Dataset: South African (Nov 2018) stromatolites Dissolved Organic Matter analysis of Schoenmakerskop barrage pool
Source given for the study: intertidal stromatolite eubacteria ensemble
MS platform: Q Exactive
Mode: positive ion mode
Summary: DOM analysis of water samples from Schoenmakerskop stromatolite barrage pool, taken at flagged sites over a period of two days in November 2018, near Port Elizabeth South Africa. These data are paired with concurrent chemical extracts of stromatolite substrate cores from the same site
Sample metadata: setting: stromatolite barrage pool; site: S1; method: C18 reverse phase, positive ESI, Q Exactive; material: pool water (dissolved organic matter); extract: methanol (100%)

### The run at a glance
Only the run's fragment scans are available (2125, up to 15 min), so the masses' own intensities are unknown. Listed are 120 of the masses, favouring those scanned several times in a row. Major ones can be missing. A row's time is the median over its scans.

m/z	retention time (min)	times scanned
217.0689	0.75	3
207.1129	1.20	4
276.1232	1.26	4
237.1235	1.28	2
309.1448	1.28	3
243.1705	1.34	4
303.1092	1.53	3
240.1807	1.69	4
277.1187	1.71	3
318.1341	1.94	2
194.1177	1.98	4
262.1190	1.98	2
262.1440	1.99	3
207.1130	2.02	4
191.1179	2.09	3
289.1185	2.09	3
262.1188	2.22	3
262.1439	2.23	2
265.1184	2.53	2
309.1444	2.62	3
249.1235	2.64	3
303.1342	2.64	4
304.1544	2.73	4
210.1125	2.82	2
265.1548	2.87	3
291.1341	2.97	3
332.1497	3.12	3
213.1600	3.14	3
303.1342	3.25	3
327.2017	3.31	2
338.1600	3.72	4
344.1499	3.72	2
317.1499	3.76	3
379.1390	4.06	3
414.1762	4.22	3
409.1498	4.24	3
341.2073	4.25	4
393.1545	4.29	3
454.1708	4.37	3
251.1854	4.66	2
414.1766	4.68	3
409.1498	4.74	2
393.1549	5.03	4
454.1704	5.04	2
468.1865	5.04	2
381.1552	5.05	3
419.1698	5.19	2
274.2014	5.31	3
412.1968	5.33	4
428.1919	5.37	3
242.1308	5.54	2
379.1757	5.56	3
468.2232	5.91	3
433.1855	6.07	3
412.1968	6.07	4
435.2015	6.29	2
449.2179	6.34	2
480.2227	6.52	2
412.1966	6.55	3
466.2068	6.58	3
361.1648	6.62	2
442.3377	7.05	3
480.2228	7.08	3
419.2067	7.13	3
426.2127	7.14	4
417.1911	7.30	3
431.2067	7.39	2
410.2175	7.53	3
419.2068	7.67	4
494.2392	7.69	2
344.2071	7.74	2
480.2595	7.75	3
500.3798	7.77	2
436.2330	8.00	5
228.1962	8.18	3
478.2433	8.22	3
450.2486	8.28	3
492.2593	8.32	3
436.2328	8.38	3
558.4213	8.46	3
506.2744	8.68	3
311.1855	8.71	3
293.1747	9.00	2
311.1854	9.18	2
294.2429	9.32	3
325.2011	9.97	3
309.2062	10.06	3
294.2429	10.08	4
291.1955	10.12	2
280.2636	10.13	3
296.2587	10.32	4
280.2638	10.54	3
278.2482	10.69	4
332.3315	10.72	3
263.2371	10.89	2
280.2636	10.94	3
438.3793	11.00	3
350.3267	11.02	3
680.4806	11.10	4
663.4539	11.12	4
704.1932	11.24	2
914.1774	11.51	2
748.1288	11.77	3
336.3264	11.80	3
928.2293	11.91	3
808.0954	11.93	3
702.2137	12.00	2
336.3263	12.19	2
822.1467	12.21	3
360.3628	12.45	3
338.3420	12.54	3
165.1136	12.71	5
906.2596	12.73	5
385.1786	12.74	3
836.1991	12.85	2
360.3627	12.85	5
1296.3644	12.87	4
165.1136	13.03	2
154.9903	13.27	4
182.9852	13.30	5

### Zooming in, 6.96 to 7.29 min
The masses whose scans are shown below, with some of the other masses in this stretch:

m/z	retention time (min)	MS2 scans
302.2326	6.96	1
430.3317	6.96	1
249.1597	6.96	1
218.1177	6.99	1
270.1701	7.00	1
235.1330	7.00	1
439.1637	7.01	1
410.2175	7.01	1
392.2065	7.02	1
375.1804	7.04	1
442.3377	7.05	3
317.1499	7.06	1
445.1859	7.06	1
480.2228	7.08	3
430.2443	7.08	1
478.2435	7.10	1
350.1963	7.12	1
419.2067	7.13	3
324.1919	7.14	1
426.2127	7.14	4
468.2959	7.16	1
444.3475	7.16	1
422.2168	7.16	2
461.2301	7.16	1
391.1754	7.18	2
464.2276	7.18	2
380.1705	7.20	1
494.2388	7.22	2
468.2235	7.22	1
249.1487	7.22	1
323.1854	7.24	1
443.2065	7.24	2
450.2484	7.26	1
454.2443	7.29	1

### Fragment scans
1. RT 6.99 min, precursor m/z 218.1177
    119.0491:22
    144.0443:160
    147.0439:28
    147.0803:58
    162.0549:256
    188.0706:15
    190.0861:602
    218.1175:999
Ion C13H16NO2+, likely [M+H]+ of C13H15NO2; structure open.
Peaks: 218.1175 = C13H16NO2+ precursor | 190.0861 = C11H12NO2+ (C2H4 lost) | 162.0549 = C9H8NO2+ (C4H8 lost) | 147.0803 = C10H11O+ (C3H5NO lost) | 147.0439 = C9H7O2+ (C4H9N lost) | 144.0443 = C9H6NO+ (C4H10O lost)
Ranked candidates for C13H15NO2 [M+H]+: 2,4-diethoxyquinoline, CCOc1cc(OCC)c2ccccc2n1: 22% | something else: 78%

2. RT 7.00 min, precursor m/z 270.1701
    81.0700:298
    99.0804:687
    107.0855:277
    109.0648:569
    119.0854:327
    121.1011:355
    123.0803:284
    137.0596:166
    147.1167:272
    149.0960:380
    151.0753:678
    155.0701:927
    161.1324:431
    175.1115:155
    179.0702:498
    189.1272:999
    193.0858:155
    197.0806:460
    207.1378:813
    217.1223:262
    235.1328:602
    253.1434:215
Ion formula C14H24NO4+; adduct and structure open.
Peaks: 253.1434 = C14H21O4+ (NH3 lost) | 235.1328 = C14H19O3+ (H2O + NH3 lost) | 217.1223 = C14H17O2+ (2 H2O + NH3 lost) | 207.1378 = C13H19O2+ (CH5NO2 lost) | 197.0806 = C10H13O4+ (C4H11N lost) | 193.0858 = C11H13O3+ | 189.1272 = C13H17O+ | 175.1115 = C12H15O+ | 161.1324 = C12H17+ | 155.0701 = C8H11O3+ | 151.0753 = C9H11O2+ | 149.0960 = C10H13O+ | 147.1167 = C11H15+ | 137.0596 = C8H9O2+ | 123.0803 = C8H11O+ | 121.1011 = C9H13+ | 119.0854 = C9H11+ | 109.0648 = C7H9O+ | 107.0855 = C8H11+ | 99.0804 = C6H11O+ | 81.0700 = C6H9+

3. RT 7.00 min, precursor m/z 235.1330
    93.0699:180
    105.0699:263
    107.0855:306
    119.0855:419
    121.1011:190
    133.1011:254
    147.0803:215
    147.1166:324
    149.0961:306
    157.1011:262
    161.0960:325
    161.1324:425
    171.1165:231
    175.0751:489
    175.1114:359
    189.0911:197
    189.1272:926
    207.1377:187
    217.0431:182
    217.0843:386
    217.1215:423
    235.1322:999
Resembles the [M+H]+ spectrum of Terrecyclic Acid (C=C1C(=O)CC2C3CCC(C(=O)O)C12CC3(C)C, m/z 249.1485); the precursor differs by -CH2. Formula C14H18O3, [M+H]+. The scaffold is a hypothesis.
Peaks: 235.1322 = C14H19O3+ precursor | 217.1215 = C14H17O2+ (H2O lost) | 207.1377 = C13H19O2+ (CO lost) | 189.1272 = C13H17O+ (CH2O2 lost) | 175.1114 = C12H15O+ (C2H4O2 lost) | 175.0751 = C11H11O2+ (C3H8O lost) | 171.1165 = C13H15+ (CH2O2 + H2O lost) | 161.1324 = C12H17+ (C2H2O3 lost) | 161.0960 = C11H13O+ (C3H6O2 lost) | 157.1011 = C12H13+ (C2H6O3 lost) | 147.1166 = C11H15+ (C3H4O3 lost) | 147.0803 = C10H11O+ (C4H8O2 lost) | 133.1011 = C10H13+ | 121.1011 = C9H13+ | 119.0855 = C9H11+ | 107.0855 = C8H11+ | 105.0699 = C8H9+ | 93.0699 = C7H9+

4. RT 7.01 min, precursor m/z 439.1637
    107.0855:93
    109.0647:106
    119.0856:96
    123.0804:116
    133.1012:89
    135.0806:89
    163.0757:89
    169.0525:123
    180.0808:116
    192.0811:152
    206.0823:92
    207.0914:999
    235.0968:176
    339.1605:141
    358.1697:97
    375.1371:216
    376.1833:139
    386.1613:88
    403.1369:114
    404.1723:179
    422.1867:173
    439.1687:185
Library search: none. No formula scored well. Fragments with one fitting formula: 135.0806 C9H11O+, 133.1012 C10H13+, 123.0804 C8H11O+, 119.0856 C9H11+, 109.0647 C7H9O+, 107.0855 C8H11+.

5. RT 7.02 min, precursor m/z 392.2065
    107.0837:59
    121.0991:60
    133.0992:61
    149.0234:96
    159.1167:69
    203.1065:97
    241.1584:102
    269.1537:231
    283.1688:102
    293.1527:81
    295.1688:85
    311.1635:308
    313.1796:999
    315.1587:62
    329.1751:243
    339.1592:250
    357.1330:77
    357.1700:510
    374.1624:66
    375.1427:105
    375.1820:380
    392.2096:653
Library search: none. No formula scored well. Losses from the precursor: H2O + NH3 to 357.1700. Fragments with one fitting formula: 159.1167 C12H15+.

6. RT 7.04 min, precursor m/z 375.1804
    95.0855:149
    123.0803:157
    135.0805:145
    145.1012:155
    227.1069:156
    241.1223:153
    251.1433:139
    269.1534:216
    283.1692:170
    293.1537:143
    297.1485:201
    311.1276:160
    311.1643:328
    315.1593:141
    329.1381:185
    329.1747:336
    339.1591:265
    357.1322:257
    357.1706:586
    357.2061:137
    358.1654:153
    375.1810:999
Ion formula C21H27O6+; adduct and structure open.
Peaks: 375.1810 = C21H27O6+ precursor | 357.1706 = C21H25O5+ (H2O lost) | 339.1591 = C21H23O4+ (2 H2O lost) | 329.1747 = C20H25O4+ (CH2O2 lost) | 329.1381 = C19H21O5+ (C2H6O lost) | 315.1593 = C19H23O4+ (C2H4O2 lost) | 311.1643 = C20H23O3+ (CH2O2 + H2O lost) | 311.1276 = C19H19O4+ | 297.1485 = C19H21O3+ (C2H6O3 lost) | 293.1537 = C20H21O2+ | 283.1692 = C19H23O2+ (C2H4O4 lost) | 269.1534 = C18H21O2+ | 251.1433 = C18H19O+ | 241.1223 = C16H17O2+ | 227.1069 = C15H15O2+ | 145.1012 = C11H13+ | 135.0805 = C9H11O+ | 123.0803 = C8H11O+ | 95.0855 = C7H11+

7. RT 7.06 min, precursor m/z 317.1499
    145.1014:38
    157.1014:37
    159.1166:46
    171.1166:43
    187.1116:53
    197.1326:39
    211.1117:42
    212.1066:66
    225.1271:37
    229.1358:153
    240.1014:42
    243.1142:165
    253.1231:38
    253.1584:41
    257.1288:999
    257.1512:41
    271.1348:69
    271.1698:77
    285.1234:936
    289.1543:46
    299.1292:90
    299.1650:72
Ion C17H21N2O4+, likely [M+H]+ of C17H20N2O4; structure open.
Peaks: 289.1543 = C16H21N2O3+ (CO lost) | 285.1234 = C16H17N2O3+ (CH4O lost) | 257.1288 = C15H17N2O2+ (C2H4O2 lost) | 240.1014 = C15H14NO2+ (C2H7NO2 lost) | 212.1066 = C14H14NO+ | 211.1117 = C15H15O+ | 187.1116 = C13H15O+ | 171.1166 = C13H15+ | 159.1166 = C12H15+

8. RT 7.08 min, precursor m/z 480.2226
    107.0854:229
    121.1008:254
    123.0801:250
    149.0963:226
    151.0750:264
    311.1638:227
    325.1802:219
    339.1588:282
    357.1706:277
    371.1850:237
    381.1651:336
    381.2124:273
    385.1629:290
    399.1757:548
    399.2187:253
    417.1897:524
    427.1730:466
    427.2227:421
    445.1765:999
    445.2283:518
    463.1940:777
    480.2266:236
Ion C24H34NO9+, likely [M+NH4]+ of C24H30O9; structure open.
Peaks: 480.2266 = C24H34NO9+ precursor | 417.1897 = C23H29O7+ (CH5NO2 lost) | 371.1850 = C22H27O5+ | 357.1706 = C21H25O5+ | 339.1588 = C21H23O4+ | 325.1802 = C21H25O3+ | 311.1638 = C20H23O3+ | 151.0750 = C9H11O2+ | 149.0963 = C10H13O+ | 123.0801 = C8H11O+ | 121.1008 = C9H13+ | 107.0854 = C8H11+

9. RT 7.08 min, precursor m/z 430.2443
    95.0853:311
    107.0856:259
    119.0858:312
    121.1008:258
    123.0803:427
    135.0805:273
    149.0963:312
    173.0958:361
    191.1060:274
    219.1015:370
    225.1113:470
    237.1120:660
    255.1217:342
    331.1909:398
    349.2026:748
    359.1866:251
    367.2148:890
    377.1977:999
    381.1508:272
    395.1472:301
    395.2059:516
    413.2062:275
Ion C21H36NO8+, likely [M+NH4]+ of C21H32O8; structure open.
Peaks: 395.2059 = C21H31O7+ (H2O + NH3 lost) | 331.1909 = C20H27O4+ | 237.1120 = C13H17O4+ | 225.1113 = C12H17O4+ | 219.1015 = C13H15O3+ | 191.1060 = C12H15O2+ | 173.0958 = C12H13O+ | 149.0963 = C10H13O+ | 135.0805 = C9H11O+ | 123.0803 = C8H11O+ | 121.1008 = C9H13+ | 119.0858 = C9H11+ | 107.0856 = C8H11+ | 95.0853 = C7H11+

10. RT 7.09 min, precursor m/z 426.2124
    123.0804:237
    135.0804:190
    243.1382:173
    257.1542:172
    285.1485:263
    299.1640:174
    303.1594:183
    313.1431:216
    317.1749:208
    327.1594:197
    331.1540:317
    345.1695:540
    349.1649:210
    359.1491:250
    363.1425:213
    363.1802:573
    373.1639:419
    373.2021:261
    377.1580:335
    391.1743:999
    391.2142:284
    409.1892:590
Ion C21H32NO8+, likely [M+NH4]+ of C21H28O8; structure open.
Peaks: 391.1743 = C21H27O7+ (H2O + NH3 lost) | 373.1639 = C21H25O6+ (2 H2O + NH3 lost) | 363.1802 = C20H27O6+ (CH5NO2 lost) | 359.1491 = C20H23O6+ | 349.1649 = C19H25O6+ (C2H7NO2 lost) | 345.1695 = C20H25O5+ | 331.1540 = C19H23O5+ | 327.1594 = C20H23O4+ | 317.1749 = C19H25O4+ | 313.1431 = C19H21O4+ | 303.1594 = C18H23O4+ | 299.1640 = C19H23O3+ | 285.1485 = C18H21O3+ | 257.1542 = C17H21O2+ | 243.1382 = C16H19O2+ | 135.0804 = C9H11O+ | 123.0804 = C8H11O+

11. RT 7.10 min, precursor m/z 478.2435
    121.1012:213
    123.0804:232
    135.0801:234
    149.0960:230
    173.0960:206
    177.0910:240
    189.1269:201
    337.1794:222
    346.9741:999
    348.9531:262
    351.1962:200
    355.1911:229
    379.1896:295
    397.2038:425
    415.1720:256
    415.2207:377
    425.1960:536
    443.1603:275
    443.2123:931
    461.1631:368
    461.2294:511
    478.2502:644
Ion formula C25H36NO8+; adduct and structure open.
Peaks: 425.1960 = C25H29O6+ (2 H2O + NH3 lost) | 415.2207 = C20H33NO8+• | 379.1896 = C24H27O4+ | 355.1911 = C22H27O4+ | 351.1962 = C23H27O3+ | 337.1794 = C22H25O3+ | 189.1269 = C13H17O+ | 177.0910 = C11H13O2+ | 173.0960 = C12H13O+ | 149.0960 = C10H13O+ | 135.0801 = C9H11O+ | 123.0804 = C8H11O+ | 121.1012 = C9H13+

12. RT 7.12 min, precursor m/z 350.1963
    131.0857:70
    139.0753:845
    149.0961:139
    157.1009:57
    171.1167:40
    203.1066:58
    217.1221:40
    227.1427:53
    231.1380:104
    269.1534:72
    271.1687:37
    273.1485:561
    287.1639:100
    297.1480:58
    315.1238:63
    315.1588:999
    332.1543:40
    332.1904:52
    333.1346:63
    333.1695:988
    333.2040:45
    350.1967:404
Ion C19H28NO5+, likely [M+NH4]+ of C19H24O5; structure open.
Peaks: 350.1967 = C19H28NO5+ precursor | 333.1695 = C19H25O5+ (NH3 lost) | 315.1588 = C19H23O4+ (H2O + NH3 lost) | 297.1480 = C19H21O3+ (2 H2O + NH3 lost) | 287.1639 = C18H23O3+ (CH5NO2 lost) | 273.1485 = C17H21O3+ (C2H7NO2 lost) | 269.1534 = C18H21O2+ | 231.1380 = C15H19O2+ | 227.1427 = C16H19O+ | 217.1221 = C14H17O2+ | 203.1066 = C13H15O2+ | 171.1167 = C13H15+ | 157.1009 = C12H13+ | 149.0961 = C10H13O+ | 139.0753 = C8H11O2+ | 131.0857 = C10H11+

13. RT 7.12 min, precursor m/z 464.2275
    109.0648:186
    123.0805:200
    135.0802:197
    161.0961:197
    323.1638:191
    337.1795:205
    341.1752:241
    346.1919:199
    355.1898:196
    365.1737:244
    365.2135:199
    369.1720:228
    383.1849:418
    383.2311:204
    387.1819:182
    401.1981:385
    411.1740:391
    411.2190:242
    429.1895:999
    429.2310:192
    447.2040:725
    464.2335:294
Ion C24H34NO8+, likely [M+NH4]+ of C24H30O8; structure open.
Peaks: 429.1895 = C24H29O7+ (H2O + NH3 lost) | 383.1849 = C23H27O5+ | 365.1737 = C23H25O4+ | 355.1898 = C22H27O4+ | 341.1752 = C21H25O4+ | 337.1795 = C22H25O3+ | 323.1638 = C21H23O3+ | 161.0961 = C11H13O+ | 135.0802 = C9H11O+ | 123.0805 = C8H11O+ | 109.0648 = C7H9O+

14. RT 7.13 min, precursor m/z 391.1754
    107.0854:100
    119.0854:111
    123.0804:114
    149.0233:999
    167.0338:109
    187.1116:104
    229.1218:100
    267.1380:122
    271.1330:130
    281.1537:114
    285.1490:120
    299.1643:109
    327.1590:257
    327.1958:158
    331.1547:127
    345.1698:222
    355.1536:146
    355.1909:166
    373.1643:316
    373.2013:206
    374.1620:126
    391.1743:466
Ion formula C21H27O7+; adduct and structure open.
Peaks: 391.1743 = C21H27O7+ precursor | 373.1643 = C21H25O6+ (H2O lost) | 355.1536 = C21H23O5+ (2 H2O lost) | 345.1698 = C20H25O5+ (CH2O2 lost) | 331.1547 = C19H23O5+ (C2H4O2 lost) | 327.1590 = C20H23O4+ (CH2O2 + H2O lost) | 299.1643 = C19H23O3+ (C2H4O4 lost) | 285.1490 = C18H21O3+ | 281.1537 = C19H21O2+ | 271.1330 = C17H19O3+ | 267.1380 = C18H19O2+ | 229.1218 = C15H17O2+ | 187.1116 = C13H15O+ | 167.0338 = C8H7O4+ | 149.0233 = C8H5O3+ | 123.0804 = C8H11O+ | 119.0854 = C9H11+ | 107.0854 = C8H11+

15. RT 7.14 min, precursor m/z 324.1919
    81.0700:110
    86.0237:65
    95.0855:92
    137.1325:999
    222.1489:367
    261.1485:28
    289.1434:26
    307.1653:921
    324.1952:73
Ion C16H26N3O4+, likely [M+NH4]+ of C16H22N2O4; structure open.
Peaks: 324.1952 = C16H26N3O4+ precursor | 307.1653 = C16H23N2O4+ (NH3 lost) | 222.1489 = C13H20NO2+ | 137.1325 = C10H17+ | 95.0855 = C7H11+ | 86.0237 = C3H4NO2+ | 81.0700 = C6H9+

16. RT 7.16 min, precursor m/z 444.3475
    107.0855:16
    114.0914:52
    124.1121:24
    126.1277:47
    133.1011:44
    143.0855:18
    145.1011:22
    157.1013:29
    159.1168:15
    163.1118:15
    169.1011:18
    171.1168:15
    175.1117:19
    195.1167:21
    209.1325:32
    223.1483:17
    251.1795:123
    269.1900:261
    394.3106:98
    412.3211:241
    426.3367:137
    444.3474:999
Ion formula C28H46NO3+; adduct and structure open. Class: Steroids and steroid derivatives.
Peaks: 444.3474 = C28H46NO3+ precursor | 426.3367 = C28H44NO2+ (H2O lost) | 412.3211 = C27H42NO2+ (CH4O lost) | 394.3106 = C27H40NO+ | 269.1900 = C19H25O+ | 223.1483 = C17H19+ | 209.1325 = C16H17+ | 195.1167 = C15H15+ | 175.1117 = C12H15O+ | 171.1168 = C13H15+ | 169.1011 = C13H13+ | 163.1118 = C11H15O+ | 159.1168 = C12H15+ | 157.1013 = C12H13+ | 145.1011 = C11H13+ | 143.0855 = C11H11+ | 133.1011 = C10H13+ | 126.1277 = C8H16N+ | 124.1121 = C8H14N+ | 114.0914 = C6H12NO+ | 107.0855 = C8H11+

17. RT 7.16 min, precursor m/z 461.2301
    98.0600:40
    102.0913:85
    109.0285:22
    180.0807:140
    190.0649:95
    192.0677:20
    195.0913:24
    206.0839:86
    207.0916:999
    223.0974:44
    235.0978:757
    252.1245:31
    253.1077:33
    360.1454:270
Ion C25H29N6O3+, likely [M+H]+ of C25H28N6O3; structure open. Class: Benzene and substituted derivatives.
Peaks: 360.1454 = C20H18N5O2+ | 235.0978 = C14H11N4+ | 223.0974 = C13H11N4+ | 207.0916 = C14H11N2+ | 190.0649 = C14H8N+ | 180.0807 = C13H10N+ | 102.0913 = C5H12NO+

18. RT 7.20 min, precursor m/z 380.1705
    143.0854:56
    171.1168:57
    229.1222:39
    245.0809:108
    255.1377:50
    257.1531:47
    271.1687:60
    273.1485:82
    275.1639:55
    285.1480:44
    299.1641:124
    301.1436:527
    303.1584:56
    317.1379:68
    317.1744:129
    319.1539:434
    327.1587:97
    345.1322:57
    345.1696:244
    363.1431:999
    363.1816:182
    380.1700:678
Ion C19H26NO7+, likely [M+NH4]+ of C19H22O7; structure open.
Peaks: 380.1700 = C19H26NO7+ precursor | 363.1431 = C19H23O7+ (NH3 lost) | 345.1322 = C19H21O6+ (H2O + NH3 lost) | 319.1539 = C18H23O5+ (CH3NO2 lost) | 317.1379 = C18H21O5+ (CH5NO2 lost) | 303.1584 = C18H23O4+ (CH3NO3 lost) | 301.1436 = C18H21O4+ (CH5NO3 lost) | 285.1480 = C18H21O3+ (CH5NO4 lost) | 275.1639 = C17H23O3+ | 273.1485 = C17H21O3+ | 271.1687 = C18H23O2+ | 257.1531 = C17H21O2+ | 255.1377 = C17H19O2+ | 245.0809 = C14H13O4+ | 171.1168 = C13H15+ | 143.0854 = C11H11+

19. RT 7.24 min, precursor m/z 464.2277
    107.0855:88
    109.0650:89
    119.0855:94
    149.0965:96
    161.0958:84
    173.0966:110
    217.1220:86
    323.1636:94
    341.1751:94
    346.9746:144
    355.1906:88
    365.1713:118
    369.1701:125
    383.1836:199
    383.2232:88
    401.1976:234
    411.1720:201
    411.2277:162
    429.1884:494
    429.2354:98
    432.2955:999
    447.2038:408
Ion C24H34NO8+, likely [M+NH4]+ of C24H30O8; structure open.

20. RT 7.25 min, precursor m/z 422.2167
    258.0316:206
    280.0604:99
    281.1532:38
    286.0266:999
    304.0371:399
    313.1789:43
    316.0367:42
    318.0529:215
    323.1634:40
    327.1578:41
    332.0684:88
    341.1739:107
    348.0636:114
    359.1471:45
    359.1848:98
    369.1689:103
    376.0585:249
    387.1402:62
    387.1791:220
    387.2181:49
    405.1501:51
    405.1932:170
Ion C22H32NO7+, likely [M+NH4]+ of C22H28O7; structure open. Some main peaks are unassigned, so the spectrum may be mixed.

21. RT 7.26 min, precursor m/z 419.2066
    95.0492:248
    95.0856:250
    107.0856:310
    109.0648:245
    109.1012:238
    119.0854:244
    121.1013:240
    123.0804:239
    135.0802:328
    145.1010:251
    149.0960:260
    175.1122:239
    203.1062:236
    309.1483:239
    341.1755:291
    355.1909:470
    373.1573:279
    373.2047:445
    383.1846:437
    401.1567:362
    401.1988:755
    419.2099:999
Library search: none. No formula scored well. Losses from the precursor: 2 H2O to 383.1846, CH2O2 + H2O to 355.1909. Fragments with one fitting formula: 149.0960 C10H13O+, 145.1010 C11H13+, 135.0802 C9H11O+, 123.0804 C8H11O+, 121.1013 C9H13+, 119.0854 C9H11+, 109.1012 C8H13+, 109.0648 C7H9O+, 107.0856 C8H11+, 95.0856 C7H11+, 95.0492 C6H7O+.

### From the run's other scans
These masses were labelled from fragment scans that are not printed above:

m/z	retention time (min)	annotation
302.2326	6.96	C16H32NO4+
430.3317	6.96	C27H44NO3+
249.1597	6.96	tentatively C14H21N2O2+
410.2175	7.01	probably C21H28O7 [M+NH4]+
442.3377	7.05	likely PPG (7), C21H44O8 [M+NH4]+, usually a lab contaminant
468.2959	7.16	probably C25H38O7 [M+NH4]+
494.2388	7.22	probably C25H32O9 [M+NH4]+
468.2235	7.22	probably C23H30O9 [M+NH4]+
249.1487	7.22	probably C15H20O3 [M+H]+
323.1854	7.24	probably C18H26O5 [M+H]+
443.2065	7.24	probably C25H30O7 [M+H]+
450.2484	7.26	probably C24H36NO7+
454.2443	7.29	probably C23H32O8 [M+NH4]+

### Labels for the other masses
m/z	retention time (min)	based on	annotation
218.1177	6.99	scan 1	probably C13H15NO2 [M+H]+
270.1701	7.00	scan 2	C14H24NO4+
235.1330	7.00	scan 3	probably C14H18O3 [M+H]+
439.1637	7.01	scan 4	no label
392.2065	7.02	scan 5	no label
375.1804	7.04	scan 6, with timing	probably [M+H-H2O]+ of the molecule that gives 410.2175 (C21H28O7)
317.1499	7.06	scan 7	probably C17H20N2O4 [M+H]+
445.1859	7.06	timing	probably [M+H-H2O]+ of the molecule that gives 480.2228 (C24H30O9)
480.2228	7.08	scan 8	probably C24H30O9 [M+NH4]+
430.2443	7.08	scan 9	probably C21H32O8 [M+NH4]+
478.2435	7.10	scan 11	C25H36NO8+
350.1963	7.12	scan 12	probably C19H24O5 [M+NH4]+
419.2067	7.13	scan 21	no label
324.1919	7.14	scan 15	probably C16H22N2O4 [M+NH4]+
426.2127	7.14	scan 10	probably C21H28O8 [M+NH4]+
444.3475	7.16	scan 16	C28H46NO3+
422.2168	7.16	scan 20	probably C22H28O7 [M+NH4]+ (the spectrum may be mixed)
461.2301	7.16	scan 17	probably C25H28N6O3 [M+H]+
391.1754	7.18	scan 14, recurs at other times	C21H27O7+ (perhaps background, or a peak's tail)
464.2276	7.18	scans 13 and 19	probably C24H30O8 [M+NH4]+
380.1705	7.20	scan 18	probably C19H22O7 [M+NH4]+

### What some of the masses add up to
- At 7.01 min, 2 masses probably come from one molecule, C21H28O7: 410.2175 [M+NH4]+ and 375.1804 [M+H-H2O]+.
- At 7.08 min, 2 masses probably come from one molecule, C24H30O9: 480.2228 [M+NH4]+ and 445.1859 [M+H-H2O]+.